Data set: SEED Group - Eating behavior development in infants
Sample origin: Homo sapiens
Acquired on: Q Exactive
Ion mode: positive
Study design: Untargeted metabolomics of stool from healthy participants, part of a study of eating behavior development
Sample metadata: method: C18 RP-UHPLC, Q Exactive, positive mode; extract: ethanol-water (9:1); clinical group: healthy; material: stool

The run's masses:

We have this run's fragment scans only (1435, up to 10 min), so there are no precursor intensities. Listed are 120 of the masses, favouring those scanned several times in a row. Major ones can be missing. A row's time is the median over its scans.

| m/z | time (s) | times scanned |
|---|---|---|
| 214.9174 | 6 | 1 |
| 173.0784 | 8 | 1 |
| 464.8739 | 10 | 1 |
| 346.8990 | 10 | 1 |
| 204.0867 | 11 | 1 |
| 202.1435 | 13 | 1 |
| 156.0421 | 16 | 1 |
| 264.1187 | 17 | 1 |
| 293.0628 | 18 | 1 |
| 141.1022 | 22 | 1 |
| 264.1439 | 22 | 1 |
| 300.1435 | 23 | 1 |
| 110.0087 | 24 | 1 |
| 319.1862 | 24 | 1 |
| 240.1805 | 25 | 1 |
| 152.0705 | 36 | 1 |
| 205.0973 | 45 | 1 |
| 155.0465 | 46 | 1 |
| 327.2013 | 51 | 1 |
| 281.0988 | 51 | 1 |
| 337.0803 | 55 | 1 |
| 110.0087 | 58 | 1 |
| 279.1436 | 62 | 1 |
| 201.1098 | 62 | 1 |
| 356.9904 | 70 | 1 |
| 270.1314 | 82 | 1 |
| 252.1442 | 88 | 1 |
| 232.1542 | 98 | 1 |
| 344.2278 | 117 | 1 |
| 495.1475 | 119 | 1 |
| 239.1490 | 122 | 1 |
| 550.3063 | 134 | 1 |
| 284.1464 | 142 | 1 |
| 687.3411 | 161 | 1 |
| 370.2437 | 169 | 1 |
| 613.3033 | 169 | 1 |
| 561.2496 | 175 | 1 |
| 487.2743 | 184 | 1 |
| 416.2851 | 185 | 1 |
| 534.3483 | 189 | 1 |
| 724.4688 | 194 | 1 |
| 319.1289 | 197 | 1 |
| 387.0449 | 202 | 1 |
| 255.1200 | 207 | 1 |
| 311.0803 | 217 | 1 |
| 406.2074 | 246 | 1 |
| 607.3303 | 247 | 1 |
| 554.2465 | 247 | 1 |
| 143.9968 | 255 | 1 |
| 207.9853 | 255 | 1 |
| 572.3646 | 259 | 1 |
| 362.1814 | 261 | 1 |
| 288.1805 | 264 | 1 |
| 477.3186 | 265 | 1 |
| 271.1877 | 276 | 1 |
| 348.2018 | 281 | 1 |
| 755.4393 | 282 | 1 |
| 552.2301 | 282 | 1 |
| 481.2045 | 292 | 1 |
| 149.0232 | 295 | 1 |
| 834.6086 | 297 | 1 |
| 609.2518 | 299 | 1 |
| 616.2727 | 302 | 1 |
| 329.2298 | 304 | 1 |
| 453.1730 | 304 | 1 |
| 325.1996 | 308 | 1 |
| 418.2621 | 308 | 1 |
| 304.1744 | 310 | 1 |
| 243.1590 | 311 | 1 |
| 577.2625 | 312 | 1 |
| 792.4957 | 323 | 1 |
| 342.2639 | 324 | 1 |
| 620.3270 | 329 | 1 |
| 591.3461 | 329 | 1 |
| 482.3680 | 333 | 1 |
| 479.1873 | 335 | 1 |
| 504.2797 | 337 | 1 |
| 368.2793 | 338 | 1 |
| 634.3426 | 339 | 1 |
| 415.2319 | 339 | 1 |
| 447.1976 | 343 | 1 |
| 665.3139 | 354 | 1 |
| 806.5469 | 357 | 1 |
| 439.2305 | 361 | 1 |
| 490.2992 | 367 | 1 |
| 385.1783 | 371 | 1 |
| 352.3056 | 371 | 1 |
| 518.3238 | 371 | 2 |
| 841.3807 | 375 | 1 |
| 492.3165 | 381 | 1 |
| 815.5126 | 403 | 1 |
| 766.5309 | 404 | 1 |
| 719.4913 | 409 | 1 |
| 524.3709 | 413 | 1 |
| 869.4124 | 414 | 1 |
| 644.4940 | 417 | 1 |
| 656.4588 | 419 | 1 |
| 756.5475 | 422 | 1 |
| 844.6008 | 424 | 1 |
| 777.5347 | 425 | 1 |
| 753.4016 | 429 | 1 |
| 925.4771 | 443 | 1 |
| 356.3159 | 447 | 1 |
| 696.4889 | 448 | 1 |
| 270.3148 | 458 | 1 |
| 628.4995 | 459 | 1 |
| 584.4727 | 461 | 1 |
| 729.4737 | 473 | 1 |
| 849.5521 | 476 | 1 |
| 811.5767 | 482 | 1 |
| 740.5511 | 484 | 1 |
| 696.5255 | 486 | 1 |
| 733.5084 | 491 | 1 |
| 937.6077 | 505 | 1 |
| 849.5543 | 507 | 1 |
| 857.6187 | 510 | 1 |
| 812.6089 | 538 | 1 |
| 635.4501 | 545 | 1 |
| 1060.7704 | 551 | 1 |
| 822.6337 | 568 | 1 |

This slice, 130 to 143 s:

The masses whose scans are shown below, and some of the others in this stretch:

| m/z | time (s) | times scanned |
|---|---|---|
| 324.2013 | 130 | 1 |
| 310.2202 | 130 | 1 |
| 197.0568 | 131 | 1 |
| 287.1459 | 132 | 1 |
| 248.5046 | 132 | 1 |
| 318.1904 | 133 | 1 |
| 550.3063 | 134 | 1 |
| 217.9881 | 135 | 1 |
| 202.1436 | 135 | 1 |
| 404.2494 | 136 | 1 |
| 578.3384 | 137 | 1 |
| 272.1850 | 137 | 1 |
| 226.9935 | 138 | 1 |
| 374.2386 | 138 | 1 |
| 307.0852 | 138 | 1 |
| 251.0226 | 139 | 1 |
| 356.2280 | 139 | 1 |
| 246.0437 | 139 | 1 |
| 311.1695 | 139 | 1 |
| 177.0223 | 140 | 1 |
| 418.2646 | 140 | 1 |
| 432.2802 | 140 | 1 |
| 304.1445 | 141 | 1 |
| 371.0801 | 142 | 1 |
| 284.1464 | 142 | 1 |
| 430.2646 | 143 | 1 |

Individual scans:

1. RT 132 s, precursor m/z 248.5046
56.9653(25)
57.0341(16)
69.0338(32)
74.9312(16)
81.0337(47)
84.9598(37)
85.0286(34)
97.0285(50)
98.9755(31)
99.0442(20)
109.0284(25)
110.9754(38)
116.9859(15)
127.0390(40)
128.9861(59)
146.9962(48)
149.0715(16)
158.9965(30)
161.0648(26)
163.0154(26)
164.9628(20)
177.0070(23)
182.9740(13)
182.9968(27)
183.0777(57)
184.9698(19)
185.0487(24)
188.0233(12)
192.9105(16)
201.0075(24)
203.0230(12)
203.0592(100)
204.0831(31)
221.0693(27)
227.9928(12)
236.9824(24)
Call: Formula: undetermined. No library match.

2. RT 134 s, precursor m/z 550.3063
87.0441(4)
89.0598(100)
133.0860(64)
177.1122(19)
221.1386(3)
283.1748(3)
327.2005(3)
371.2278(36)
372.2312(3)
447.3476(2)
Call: Ion C22H48NO14+, likely [M+NH4]+ of C22H44O14; structure open. Likely class: Organooxygen compounds.
Peak assignments: 87.0441 C4H7O2+; 89.0598 C4H9O2+; 177.1122 C8H17O4+; 371.2278 C16H35O9+ (C6H13NO5 lost)
Candidates for C22H44O14 [M+NH4]+, with the chance of each: OCCOCCOCCOCCOCCOCCOCCOCCOC1OC(CO)C(O)C(O)C1O (in silico) (20%); other (80%)

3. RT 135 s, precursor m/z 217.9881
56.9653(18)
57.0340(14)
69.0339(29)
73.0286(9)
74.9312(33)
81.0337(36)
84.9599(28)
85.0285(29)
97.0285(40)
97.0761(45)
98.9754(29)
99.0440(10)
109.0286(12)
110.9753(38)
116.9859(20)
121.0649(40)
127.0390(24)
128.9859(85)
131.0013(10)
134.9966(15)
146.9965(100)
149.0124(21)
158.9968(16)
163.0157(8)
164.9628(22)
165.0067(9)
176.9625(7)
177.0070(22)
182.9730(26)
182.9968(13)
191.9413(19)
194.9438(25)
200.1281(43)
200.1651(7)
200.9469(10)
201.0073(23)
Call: Formula: undetermined. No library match.

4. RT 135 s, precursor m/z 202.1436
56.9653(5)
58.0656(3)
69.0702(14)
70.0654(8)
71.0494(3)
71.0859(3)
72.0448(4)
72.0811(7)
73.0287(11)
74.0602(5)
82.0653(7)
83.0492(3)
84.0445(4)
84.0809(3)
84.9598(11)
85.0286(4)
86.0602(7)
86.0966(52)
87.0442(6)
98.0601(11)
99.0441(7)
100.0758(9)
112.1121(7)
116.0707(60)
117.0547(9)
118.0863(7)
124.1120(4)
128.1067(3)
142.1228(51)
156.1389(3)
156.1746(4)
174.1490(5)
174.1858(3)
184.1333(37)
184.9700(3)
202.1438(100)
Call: Ion formula C10H20NO3+; adduct and structure open.
Peak assignments: 58.0656 C3H8N+ (C7H12O3 lost); 69.0702 C5H9+ (C5H11NO3 lost); 70.0654 C4H8N+ (C6H12O3 lost); 71.0494 C4H7O+ (C6H13NO2 lost); 71.0859 C5H11+ (C5H9NO3 lost); 72.0448 C3H6NO+ (C7H14O2 lost); 72.0811 C4H10N+ (C6H10O3 lost); 73.0287 C3H5O2+ (C7H15NO lost); 74.0602 C3H8NO+ (C7H12O2 lost); 82.0653 C5H8N+ (C5H12O3 lost); 83.0492 C5H7O+ (C5H13NO2 lost); 84.0445 C4H6NO+ (C6H14O2 lost); 84.0809 C5H10N+ (C5H10O3 lost); 85.0286 C4H5O2+ (C6H15NO lost); 86.0602 C4H8NO+ (C6H12O2 lost); 86.0966 C5H12N+ (C5H8O3 lost); 87.0442 C4H7O2+ (C6H13NO lost); 98.0601 C5H8NO+ (C5H12O2 lost); 99.0441 C5H7O2+ (C5H13NO lost); 100.0758 C5H10NO+ (C5H10O2 lost); 112.1121 C7H14N+ (C3H6O3 lost); 116.0707 C5H10NO2+ (C5H10O lost); 117.0547 C5H9O3+ (C5H11N lost); 118.0863 C5H12NO2+ (C5H8O lost); 124.1120 C8H14N+ (C2H6O3 lost); 128.1067 C7H14NO+ (C3H6O2 lost); 142.1228 C8H16NO+ (C2H4O2 lost); 156.1389 C9H18NO+ (CH2O2 lost); 174.1490 C9H20NO2+ (CO lost); 184.1333 C10H18NO2+ (H2O lost); 202.1438 precursor

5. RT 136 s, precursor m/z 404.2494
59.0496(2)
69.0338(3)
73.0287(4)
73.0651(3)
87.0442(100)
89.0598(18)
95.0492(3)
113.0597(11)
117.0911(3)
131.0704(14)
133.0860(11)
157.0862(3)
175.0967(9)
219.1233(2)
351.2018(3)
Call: Best ion formula, uncertain: C16H38NO10+. This ion alone may not settle the call.
Peak assignments: 87.0442 C4H7O2+; 89.0598 C4H9O2+; 113.0597 C6H9O2+; 131.0704 C6H11O3+; 175.0967 C8H15O4+

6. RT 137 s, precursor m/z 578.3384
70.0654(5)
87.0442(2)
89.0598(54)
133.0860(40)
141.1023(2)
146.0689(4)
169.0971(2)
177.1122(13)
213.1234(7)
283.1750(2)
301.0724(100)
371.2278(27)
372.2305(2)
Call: Best ion formula, uncertain: C28H45N6O7+. What was isolated is the M+1 isotope of that ion.

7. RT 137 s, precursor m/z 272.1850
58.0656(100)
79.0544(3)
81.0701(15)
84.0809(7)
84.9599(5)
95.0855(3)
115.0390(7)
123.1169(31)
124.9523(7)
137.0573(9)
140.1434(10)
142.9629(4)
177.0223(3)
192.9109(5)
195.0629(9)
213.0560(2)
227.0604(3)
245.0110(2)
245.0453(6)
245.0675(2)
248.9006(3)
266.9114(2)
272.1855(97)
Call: Ion C14H26NO4+, likely [M+H]+ of C14H25NO4; structure open. Likely class: Fatty Acyls.
Peak assignments: 58.0656 C3H8N+; 81.0701 C6H9+ (C8H17NO4 lost); 84.0809 C5H10N+ (C9H16O4 lost); 115.0390 C5H7O3+ (C9H19NO lost); 123.1169 C9H15+ (C5H11NO4 lost); 140.1434 C9H18N+ (C5H8O4 lost); 272.1855 precursor
Candidates for C14H25NO4 [M+H]+, with the chance of each: COC(=O)CCC(=O)OC1CC(C)(C)NC(C)(C)C1 (25%); CC1(C)CC(OC(=O)CCCC(=O)O)CC(C)(C)N1 (23%); CC(CC(=O)OC1CC(C)(C)NC(C)(C)C1)C(=O)O (4%); other (48%)

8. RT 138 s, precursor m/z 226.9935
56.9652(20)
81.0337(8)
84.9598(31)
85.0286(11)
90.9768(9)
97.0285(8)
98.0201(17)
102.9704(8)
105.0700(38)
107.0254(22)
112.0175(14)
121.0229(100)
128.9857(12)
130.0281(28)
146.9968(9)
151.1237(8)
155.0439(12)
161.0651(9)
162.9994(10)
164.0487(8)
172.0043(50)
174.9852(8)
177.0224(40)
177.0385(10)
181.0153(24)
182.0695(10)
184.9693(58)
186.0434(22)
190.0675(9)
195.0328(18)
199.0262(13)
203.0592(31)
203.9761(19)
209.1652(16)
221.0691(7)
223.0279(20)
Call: Fragments with one fitting formula: 85.0286 C4H5O2+. Formula: undetermined. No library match.

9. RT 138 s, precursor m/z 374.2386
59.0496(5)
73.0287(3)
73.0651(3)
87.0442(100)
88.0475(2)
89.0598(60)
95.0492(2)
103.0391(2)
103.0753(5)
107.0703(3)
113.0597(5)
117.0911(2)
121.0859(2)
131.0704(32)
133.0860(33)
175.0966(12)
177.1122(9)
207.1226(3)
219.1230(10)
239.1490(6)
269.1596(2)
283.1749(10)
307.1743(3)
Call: Ion C15H36NO9+, likely [M+NH4]+ of C15H32O9; structure open.
Peak assignments: 59.0496 C3H7O+; 87.0442 C4H7O2+; 89.0598 C4H9O2+; 103.0753 C5H11O2+; 113.0597 C6H9O2+; 131.0704 C6H11O3+; 175.0966 C8H15O4+; 177.1122 C8H17O4+; 239.1490 C10H23O6+ (C5H13NO3 lost); 283.1749 C12H27O7+ (C3H9NO2 lost)
Candidates for C15H32O9 [M+NH4]+, with the chance of each: OCCOCCOCCOCCOCCOCCOCC(O)CO (16%); other (84%)

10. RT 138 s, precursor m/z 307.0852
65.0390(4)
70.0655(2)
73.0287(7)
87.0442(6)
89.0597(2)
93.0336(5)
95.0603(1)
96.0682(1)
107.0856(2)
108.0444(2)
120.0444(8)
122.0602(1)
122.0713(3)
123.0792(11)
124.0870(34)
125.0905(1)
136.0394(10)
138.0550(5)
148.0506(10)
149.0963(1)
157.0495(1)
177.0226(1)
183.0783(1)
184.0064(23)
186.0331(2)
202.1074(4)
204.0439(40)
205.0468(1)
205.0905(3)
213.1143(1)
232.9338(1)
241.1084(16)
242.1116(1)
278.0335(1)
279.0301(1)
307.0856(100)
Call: Likely Cc1cc(C)nc(NS(=O)(=O)c2ccc(NC=O)cc2)n1 (C13H14N4O3S, [M+H]+). Likely class: Benzene and substituted derivatives.
Peak assignments: 65.0390 C5H5+; 70.0655 C4H8N+; 73.0287 C3H5O2+; 87.0442 C4H7O2+; 93.0336 C6H5O+; 107.0856 C8H11+ (C5H4N4O3S lost); 108.0444 C6H6NO+ (C7H9N3O2S lost); 120.0444 C7H6NO+ from *c1ccc(NC=O)cc1; 122.0713 C6H8N3+ from *Nc1nc(C)cc(C)n1; 123.0792 C6H9N3+•; 124.0870 C6H10N3+ from *Nc1nc(C)cc(C)n1; 136.0394 C7H6NO2+ (C6H9N3OS lost); 138.0550 C7H8NO2+ (C6H7N3OS lost); 148.0506 C7H6N3O+ (C6H9NO2S lost); 184.0064 C7H6NO3S+ from *S(=O)(=O)c1ccc(NC=O)cc1; 204.0439 C6H10N3O3S+ (C7H5N lost); 241.1084 C13H13N4O+ (H2O2S lost); 307.0856 precursor
Candidates for C13H14N4O3S [M+H]+, with the chance of each: Cc1cc(C)nc(NS(=O)(=O)c2ccc(NC=O)cc2)n1 (72%); other (28%)

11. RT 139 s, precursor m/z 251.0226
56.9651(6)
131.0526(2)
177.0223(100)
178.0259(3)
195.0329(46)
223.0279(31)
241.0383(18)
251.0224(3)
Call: Likely calcium adduct ion: CaC10H11O5+.

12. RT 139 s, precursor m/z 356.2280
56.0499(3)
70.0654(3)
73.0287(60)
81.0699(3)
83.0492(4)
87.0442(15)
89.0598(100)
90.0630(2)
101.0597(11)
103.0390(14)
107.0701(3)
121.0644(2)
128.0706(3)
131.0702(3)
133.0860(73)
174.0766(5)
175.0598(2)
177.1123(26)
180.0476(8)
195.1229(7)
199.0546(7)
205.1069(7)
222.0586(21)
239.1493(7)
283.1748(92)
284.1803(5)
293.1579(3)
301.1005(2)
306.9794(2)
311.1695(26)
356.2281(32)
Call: Ion formula C15H34NO8+; adduct and structure open. This ion alone may not settle the call.
Peak assignments: 73.0287 C3H5O2+; 83.0492 C5H7O+; 87.0442 C4H7O2+; 89.0598 C4H9O2+; 101.0597 C5H9O2+; 103.0390 C4H7O3+; 174.0766 C7H12NO4+; 177.1123 C8H17O4+ (C7H17NO4 lost); 195.1229 C8H19O5+ (C7H15NO3 lost); 239.1493 C10H23O6+ (C5H11NO2 lost); 283.1748 C12H27O7+ (C3H7NO lost); 311.1695 C13H27O8+ (C2H7N lost); 356.2281 precursor

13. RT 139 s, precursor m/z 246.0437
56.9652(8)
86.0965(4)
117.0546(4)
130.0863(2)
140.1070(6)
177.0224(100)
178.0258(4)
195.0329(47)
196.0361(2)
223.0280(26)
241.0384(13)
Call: Likely calcium adduct ion: CaC11H12NO3+.

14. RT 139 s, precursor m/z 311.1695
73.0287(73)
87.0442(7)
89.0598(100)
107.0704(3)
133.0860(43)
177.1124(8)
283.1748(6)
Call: Likely O=COCCOCCOCCOCCOCCOCCO (C13H26O8, [M+H]+). Likely class: Carboxylic acids and derivatives.
Peak assignments: 73.0287 C3H5O2+; 87.0442 C4H7O2+; 89.0598 C4H9O2+ from *CCOCCO; 177.1124 C8H17O4+ from *CCOCCOCCOCCO; 283.1748 C12H27O7+ (CO lost)
Candidates for C13H26O8 [M+H]+, with the chance of each: O=COCCOCCOCCOCCOCCOCCO (71%); O=C(O)CCOCCOCCOCCOCCOCCO (3%); other (26%)

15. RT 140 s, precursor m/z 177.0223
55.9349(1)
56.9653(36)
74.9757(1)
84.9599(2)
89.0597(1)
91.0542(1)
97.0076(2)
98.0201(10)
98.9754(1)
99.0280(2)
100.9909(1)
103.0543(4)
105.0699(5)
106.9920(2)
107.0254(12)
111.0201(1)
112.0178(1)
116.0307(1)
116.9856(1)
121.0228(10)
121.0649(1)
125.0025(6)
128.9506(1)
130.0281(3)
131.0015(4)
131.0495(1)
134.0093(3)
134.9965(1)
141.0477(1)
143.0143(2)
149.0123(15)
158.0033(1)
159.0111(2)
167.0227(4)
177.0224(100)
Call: Formula: undetermined. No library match.

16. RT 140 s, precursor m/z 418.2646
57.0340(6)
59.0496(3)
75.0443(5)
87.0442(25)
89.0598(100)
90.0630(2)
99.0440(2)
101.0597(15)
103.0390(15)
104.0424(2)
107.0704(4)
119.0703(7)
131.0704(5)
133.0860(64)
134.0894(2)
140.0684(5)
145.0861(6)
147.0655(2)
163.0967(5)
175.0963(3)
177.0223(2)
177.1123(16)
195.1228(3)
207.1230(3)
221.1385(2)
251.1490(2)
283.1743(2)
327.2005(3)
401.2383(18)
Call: Ion C17H40NO10+, likely [M+NH4]+ of C17H36O10; structure open. Likely class: Glycerolipids.
Peak assignments: 57.0340 C3H5O+; 75.0443 C3H7O2+; 87.0442 C4H7O2+; 89.0598 C4H9O2+; 101.0597 C5H9O2+; 103.0390 C4H7O3+; 119.0703 C5H11O3+; 131.0704 C6H11O3+; 145.0861 C7H13O3+; 163.0967 C7H15O4+; 177.1123 C8H17O4+; 401.2383 C17H37O10+ (NH3 lost)
Candidates for C17H36O10 [M+NH4]+, with the chance of each: OCCOCCOCCOCCOCCOCC(O)COCCOCCO (in silico) (8%); OCCOCCOCCOCCOCC(O)COCCOCCOCCO (in silico) (7%); other (85%)

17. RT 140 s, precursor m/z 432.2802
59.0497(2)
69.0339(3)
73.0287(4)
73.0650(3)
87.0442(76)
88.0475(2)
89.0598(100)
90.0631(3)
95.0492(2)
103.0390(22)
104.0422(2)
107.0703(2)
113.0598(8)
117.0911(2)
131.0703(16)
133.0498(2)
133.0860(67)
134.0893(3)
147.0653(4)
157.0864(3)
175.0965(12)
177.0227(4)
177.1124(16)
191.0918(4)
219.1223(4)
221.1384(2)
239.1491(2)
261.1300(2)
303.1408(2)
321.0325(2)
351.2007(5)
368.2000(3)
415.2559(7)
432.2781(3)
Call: Likely Nonaethylene glycol, OCCOCCOCCOCCOCCOCCOCCOCCOCCO (C18H38O10, [M+NH4]+). Likely class: Organooxygen compounds.
Peak assignments: 87.0442 C4H7O2+; 89.0598 C4H9O2+ from *CCOCCO; 103.0390 C4H7O3+; 113.0598 C6H9O2+; 131.0703 C6H11O3+; 175.0965 C8H15O4+; 177.1124 C8H17O4+ from *CCOCCOCCOCCO; 351.2007 C16H31O8+; 432.2781 precursor
Candidates for C18H38O10 [M+NH4]+, with the chance of each: Nonaethylene glycol, OCCOCCOCCOCCOCCOCCOCCOCCOCCO (75%); other (25%)

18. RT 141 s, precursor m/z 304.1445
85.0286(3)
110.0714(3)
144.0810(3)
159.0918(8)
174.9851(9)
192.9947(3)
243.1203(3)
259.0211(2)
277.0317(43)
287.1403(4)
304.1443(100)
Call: Fragments with one fitting formula: 159.0918 C10H11N2+, 144.0810 C10H10N+, 110.0714 C5H8N3+, 85.0286 C4H5O2+. Formula: undetermined. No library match.

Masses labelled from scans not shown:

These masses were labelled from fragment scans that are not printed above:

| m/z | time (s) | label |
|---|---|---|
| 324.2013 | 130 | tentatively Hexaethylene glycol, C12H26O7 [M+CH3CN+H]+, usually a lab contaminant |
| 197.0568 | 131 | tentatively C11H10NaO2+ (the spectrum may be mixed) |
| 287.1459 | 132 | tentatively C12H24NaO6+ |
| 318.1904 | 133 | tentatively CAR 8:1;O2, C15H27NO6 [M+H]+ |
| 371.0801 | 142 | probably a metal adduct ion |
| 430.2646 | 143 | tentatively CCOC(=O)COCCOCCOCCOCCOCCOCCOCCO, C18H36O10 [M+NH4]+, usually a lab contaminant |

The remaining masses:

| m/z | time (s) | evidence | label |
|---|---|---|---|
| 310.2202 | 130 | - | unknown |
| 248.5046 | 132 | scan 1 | unknown |
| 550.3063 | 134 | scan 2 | probably C22H44O14 [M+NH4]+, in a PEG-type series, so probably a contaminant |
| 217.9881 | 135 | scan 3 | unknown |
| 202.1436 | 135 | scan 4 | C10H20NO3+ |
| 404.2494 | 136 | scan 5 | tentatively C16H38NO10+ |
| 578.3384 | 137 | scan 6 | perhaps an isotope peak of C28H45N6O7+ |
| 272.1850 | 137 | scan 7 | probably C14H25NO4 [M+H]+ |
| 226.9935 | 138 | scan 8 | unknown |
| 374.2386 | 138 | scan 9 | probably C15H32O9 [M+NH4]+ |
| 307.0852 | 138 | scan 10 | likely Cc1cc(C)nc(NS(=O)(=O)c2ccc(NC=O)cc2)n1, C13H14N4O3S [M+H]+ |
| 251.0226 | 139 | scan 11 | probably a calcium adduct ion |
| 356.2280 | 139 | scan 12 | probably C15H34NO8+ |
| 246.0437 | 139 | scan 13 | probably a calcium adduct ion |
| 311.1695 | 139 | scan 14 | likely O=COCCOCCOCCOCCOCCOCCO, C13H26O8 [M+H]+, usually a lab contaminant |
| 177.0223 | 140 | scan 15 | unknown |
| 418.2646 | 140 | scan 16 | probably C17H36O10 [M+NH4]+ |
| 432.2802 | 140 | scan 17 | likely Nonaethylene glycol, C18H38O10 [M+NH4]+, usually a lab contaminant |
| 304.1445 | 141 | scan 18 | unknown |
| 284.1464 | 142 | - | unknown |